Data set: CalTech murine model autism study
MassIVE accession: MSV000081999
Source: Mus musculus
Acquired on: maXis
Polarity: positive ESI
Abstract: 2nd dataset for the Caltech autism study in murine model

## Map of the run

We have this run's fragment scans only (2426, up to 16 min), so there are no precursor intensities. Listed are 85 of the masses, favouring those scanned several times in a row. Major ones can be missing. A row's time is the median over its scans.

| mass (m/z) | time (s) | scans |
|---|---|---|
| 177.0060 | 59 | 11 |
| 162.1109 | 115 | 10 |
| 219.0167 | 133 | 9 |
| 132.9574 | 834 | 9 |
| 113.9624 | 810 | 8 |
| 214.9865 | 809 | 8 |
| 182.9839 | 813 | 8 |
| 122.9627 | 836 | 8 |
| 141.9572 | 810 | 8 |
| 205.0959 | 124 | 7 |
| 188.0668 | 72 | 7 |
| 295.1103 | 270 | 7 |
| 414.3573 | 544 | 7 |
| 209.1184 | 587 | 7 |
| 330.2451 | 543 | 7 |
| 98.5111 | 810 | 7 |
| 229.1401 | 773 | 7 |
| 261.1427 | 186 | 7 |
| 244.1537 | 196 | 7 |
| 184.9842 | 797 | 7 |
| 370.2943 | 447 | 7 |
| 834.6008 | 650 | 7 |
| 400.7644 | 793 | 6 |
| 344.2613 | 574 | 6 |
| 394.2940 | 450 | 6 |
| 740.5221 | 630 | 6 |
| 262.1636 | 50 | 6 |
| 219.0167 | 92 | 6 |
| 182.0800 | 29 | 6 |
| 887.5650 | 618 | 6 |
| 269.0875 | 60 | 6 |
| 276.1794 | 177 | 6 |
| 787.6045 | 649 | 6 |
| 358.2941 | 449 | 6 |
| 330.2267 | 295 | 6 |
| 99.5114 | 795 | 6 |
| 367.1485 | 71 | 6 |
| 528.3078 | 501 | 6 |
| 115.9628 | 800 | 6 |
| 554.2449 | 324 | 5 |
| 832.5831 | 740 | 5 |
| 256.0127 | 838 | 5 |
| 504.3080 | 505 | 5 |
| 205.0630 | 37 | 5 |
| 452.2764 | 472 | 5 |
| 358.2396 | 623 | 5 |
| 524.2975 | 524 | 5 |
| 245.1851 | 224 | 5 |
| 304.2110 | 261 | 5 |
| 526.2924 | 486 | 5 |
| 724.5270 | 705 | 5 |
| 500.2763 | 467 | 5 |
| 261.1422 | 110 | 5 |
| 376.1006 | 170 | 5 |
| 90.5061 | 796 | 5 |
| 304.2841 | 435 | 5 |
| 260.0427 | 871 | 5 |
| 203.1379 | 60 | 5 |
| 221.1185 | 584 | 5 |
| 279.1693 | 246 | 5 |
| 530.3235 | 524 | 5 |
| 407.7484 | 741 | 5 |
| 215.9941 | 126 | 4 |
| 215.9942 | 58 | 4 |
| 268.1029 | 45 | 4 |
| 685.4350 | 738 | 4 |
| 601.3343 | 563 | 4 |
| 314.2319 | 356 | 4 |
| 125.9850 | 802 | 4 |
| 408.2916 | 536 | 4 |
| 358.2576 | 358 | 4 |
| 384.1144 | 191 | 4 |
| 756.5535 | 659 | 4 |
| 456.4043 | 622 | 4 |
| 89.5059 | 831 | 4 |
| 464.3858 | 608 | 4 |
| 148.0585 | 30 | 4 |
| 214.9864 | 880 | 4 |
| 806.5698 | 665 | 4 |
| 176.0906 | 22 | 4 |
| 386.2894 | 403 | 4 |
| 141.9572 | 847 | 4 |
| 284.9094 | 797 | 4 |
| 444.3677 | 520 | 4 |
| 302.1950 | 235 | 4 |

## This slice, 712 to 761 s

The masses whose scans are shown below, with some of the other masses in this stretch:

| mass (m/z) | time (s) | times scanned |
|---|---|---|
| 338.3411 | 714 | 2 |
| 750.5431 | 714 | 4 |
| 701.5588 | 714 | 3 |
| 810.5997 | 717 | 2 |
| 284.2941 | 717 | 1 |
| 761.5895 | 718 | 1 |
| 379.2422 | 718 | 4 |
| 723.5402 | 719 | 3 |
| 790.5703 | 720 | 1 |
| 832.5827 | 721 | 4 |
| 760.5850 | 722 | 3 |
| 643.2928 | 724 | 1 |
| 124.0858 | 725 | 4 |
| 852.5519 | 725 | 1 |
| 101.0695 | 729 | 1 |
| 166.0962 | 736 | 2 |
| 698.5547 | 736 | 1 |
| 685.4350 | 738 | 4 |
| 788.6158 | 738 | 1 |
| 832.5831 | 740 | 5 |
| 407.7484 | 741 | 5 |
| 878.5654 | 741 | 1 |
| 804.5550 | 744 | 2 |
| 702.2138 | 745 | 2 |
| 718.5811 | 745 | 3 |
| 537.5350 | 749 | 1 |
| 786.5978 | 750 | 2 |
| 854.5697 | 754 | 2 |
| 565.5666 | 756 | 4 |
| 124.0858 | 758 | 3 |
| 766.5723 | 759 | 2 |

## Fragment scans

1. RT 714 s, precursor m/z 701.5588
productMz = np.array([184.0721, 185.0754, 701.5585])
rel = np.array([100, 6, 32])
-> Ion C39H78N2O6P+, likely [M+H]+ of C39H77N2O6P; structure open. (p = 1.00).
Peak assignments:
184.0721 = C5H15NO4P+
701.5585 = C39H78N2O6P+ (precursor)

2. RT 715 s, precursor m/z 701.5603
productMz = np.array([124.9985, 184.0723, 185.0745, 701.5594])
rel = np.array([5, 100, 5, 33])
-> Ion C39H78N2O6P+, likely [M+H]+ of C39H77N2O6P; structure open. (p = 1.00). Likely class: Sphingolipids.
Peak assignments:
184.0723 = C5H15NO4P+
701.5594 = C39H78N2O6P+ (precursor)

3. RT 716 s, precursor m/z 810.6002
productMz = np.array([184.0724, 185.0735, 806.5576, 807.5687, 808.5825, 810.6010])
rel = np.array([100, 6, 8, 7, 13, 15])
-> Ion C46H85NO8P+, likely [M+H]+ of C46H84NO8P; structure open. (p = 0.98).
Peak assignments:
184.0724 = C5H15NO4P+
810.6010 = C46H85NO8P+ (precursor)

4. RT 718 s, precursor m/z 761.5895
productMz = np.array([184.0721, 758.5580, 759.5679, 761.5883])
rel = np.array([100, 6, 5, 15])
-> A weak lead: PC 34:1, C42H82NO8P, [M+H]+. The selected precursor is its M+1 isotope peak. (p = 0.70)

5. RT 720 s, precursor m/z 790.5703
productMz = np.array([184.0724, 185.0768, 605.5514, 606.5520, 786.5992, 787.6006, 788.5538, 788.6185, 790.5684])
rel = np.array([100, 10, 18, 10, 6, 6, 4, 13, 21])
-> ether phosphatidylcholine; PC O-38:7; C46H80NO7P; [M+H]+.
Peak assignments:
184.0724 = C5H15NO4P+
790.5684 = C46H81NO7P+ (precursor)

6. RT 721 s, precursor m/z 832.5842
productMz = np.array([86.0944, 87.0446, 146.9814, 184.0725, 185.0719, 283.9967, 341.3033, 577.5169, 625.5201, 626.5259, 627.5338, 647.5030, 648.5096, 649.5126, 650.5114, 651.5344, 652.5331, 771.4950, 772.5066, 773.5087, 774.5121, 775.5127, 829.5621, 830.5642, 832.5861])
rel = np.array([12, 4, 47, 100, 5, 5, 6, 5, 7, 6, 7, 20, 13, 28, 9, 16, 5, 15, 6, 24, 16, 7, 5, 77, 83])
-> Comes out with scan 3, and together they fit one molecule, C46H84NO8P, as [M+H]+ there and [M+Na]+ here. Without that clue: Ion C48H83NO8P+, likely [M+H]+ of C48H82NO8P; structure open. (p = 0.90). Likely class: Glycerophospholipids.
Peak assignments:
87.0446 = C4H7O2+
184.0725 = C5H15NO4P+
341.3033 = C21H41O3+
577.5169 = C37H69O4+
626.5259 = C37H73NO4P+
773.5087 = C45H74O8P+ (C3H9N lost)
774.5121 = C45H75O8P+•
832.5861 = C48H83NO8P+ (precursor)

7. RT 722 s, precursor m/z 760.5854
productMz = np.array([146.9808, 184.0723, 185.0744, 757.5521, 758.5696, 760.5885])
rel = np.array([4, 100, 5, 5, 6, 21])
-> Ion C42H83NO8P+, likely [M+H]+ of C42H82NO8P; structure open. (p = 0.96).
Peak assignments:
184.0723 = C5H15NO4P+
760.5885 = C42H83NO8P+ (precursor)

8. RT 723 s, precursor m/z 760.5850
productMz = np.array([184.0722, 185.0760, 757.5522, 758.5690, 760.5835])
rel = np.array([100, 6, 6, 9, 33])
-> Ion C42H83NO8P+, likely [M+H]+ of C42H82NO8P; structure open. (p = 0.96).
Peak assignments:
184.0722 = C5H15NO4P+
760.5835 = C42H83NO8P+ (precursor)

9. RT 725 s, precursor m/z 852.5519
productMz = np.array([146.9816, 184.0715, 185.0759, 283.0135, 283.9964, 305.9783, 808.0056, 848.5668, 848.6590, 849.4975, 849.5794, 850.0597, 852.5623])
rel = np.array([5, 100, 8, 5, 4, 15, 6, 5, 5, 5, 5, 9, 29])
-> Likely the lipid PC 42:10;O (C50H80NO9P, [M+H-H2O]+). (p = 0.75).
Peak assignments:
184.0715 = C5H15NO4P+
283.0135 = C15H8O4P+

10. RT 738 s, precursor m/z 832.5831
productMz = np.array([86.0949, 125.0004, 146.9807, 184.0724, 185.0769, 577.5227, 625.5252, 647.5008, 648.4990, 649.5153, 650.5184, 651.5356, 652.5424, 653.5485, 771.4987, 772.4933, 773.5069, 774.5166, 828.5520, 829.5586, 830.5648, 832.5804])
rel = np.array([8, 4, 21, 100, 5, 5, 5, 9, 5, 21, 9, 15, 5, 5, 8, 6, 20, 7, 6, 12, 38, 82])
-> Ion C48H83NO8P+, likely [M+H]+ of C48H82NO8P; structure open. (p = 0.91).
Peak assignments:
86.0949 = C5H12N+
184.0724 = C5H15NO4P+
625.5252 = C38H74O4P+
773.5069 = C45H74O8P+ (C3H9N lost)
832.5804 = C48H83NO8P+ (precursor)

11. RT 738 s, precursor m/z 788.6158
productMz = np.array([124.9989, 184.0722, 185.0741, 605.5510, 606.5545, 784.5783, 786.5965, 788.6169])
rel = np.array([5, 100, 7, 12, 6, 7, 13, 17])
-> phosphatidylcholine; PC 36:1; C44H86NO8P; [M+H]+. Only the total of carbons and double bonds is known.
Peak assignments:
124.9989 = C2H6O4P+
184.0722 = C5H15NO4P+
788.6169 = C44H87NO8P+ (precursor)

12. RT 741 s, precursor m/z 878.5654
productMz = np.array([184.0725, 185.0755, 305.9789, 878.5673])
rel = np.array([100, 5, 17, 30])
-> phosphatidylcholine; PC 44:12; C52H80NO8P; [M+H]+.
Peak assignments:
184.0725 = C5H15NO4P+
878.5673 = C52H81NO8P+ (precursor)

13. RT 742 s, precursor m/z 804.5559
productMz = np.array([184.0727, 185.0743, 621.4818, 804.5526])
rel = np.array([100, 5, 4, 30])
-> [M+H]+ of PC 38:7, C46H78NO8P. (p = 0.97).
Peak assignments:
184.0727 = C5H15NO4P+
804.5526 = C46H79NO8P+ (precursor)

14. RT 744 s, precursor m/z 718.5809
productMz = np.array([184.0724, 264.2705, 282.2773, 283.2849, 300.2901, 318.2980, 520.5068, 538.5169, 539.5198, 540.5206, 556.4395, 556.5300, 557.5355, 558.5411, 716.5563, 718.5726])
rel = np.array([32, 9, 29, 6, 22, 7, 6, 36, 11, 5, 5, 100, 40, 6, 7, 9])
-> C40H80NO9+ fits the precursor's mass; [M+H]+ of C40H79NO9. Structure not assigned.
Peak assignments:
282.2773 = C18H36NO+
300.2901 = C18H38NO2+
318.2980 = C18H40NO3+
520.5068 = C34H66NO2+
538.5169 = C34H68NO3+
556.5300 = C34H70NO4+
718.5726 = C40H80NO9+ (precursor)

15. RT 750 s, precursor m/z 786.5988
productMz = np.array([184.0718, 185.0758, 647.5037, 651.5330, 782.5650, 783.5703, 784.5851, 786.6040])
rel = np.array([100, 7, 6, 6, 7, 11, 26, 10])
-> The ion is C44H85NO8P+. (p = 1.00).
Peak assignments:
184.0718 = C5H15NO4P+
786.6040 = C44H85NO8P+ (precursor)

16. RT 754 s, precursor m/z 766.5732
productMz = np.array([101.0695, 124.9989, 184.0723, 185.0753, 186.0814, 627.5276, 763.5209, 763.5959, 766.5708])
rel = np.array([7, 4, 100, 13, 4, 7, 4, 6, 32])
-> ether phosphatidylcholine; PC O-36:5; C44H80NO7P; [M+H]+. Only the total of carbons and double bonds is known.
Peak assignments:
124.9989 = C2H6O4P+
184.0723 = C5H15NO4P+
627.5276 = C41H71O4+
766.5708 = C44H81NO7P+ (precursor)

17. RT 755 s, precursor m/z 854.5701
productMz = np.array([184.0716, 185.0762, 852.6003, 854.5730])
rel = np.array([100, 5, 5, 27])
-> Lipid: PC 42:10 (C50H80NO8P, [M+H]+).
Peak assignments:
184.0716 = C5H15NO4P+
854.5730 = C50H81NO8P+ (precursor)

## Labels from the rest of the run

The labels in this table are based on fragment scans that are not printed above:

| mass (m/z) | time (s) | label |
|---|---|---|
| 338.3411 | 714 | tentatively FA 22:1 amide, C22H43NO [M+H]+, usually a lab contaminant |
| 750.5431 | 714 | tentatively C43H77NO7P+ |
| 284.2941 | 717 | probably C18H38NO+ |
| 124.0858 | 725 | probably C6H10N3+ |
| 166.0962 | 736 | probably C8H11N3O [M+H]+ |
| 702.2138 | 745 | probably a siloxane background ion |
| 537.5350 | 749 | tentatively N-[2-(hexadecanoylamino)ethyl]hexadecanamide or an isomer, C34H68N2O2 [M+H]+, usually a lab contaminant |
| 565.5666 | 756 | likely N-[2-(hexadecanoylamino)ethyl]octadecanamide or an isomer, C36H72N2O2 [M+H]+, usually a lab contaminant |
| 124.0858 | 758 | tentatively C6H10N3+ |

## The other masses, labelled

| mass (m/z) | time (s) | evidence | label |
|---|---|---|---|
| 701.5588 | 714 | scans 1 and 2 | probably C39H77N2O6P [M+H]+ |
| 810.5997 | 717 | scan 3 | probably C46H84NO8P [M+H]+ |
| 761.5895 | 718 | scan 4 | perhaps an isotope peak of C42H83NO8P+ |
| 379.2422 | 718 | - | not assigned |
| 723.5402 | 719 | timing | probably [M+Na]+ of the molecule that gives 701.5588 (C39H77N2O6P) |
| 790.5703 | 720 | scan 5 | PC O-38:7, C46H80NO7P [M+H]+ |
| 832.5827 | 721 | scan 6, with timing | probably C48H82NO8P [M+H]+, though it may just be [M+Na]+ of the molecule that gives 810.5997 (C46H84NO8P) |
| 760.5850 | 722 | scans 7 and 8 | probably C42H82NO8P [M+H]+ |
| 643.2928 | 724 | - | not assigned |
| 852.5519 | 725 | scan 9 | likely PC 42:10;O, C50H80NO9P [M+H-H2O]+ |
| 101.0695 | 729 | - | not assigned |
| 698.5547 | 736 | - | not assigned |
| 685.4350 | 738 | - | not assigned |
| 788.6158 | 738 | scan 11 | PC 36:1, C44H86NO8P [M+H]+ |
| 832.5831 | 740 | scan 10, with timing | probably C48H82NO8P [M+H]+, though it may just be [M+2Na-H]+ of the molecule that gives 788.6158 (PC 36:1) |
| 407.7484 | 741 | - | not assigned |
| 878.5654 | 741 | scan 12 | PC 44:12, C52H80NO8P [M+H]+ |
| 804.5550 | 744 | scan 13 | PC 38:7, C46H78NO8P [M+H]+ |
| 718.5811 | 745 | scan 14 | probably C40H79NO9 [M+H]+ |
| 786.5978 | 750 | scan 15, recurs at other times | C44H85NO8P+ (perhaps background, or a peak's tail) |
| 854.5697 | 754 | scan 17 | PC 42:10, C50H80NO8P [M+H]+ |
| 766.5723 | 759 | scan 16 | PC O-36:5, C44H80NO7P [M+H]+ |

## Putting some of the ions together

- At 714 s, 2 masses probably come from one molecule, C39H77N2O6P: 701.5588 [M+H]+ and 723.5402 [M+Na]+.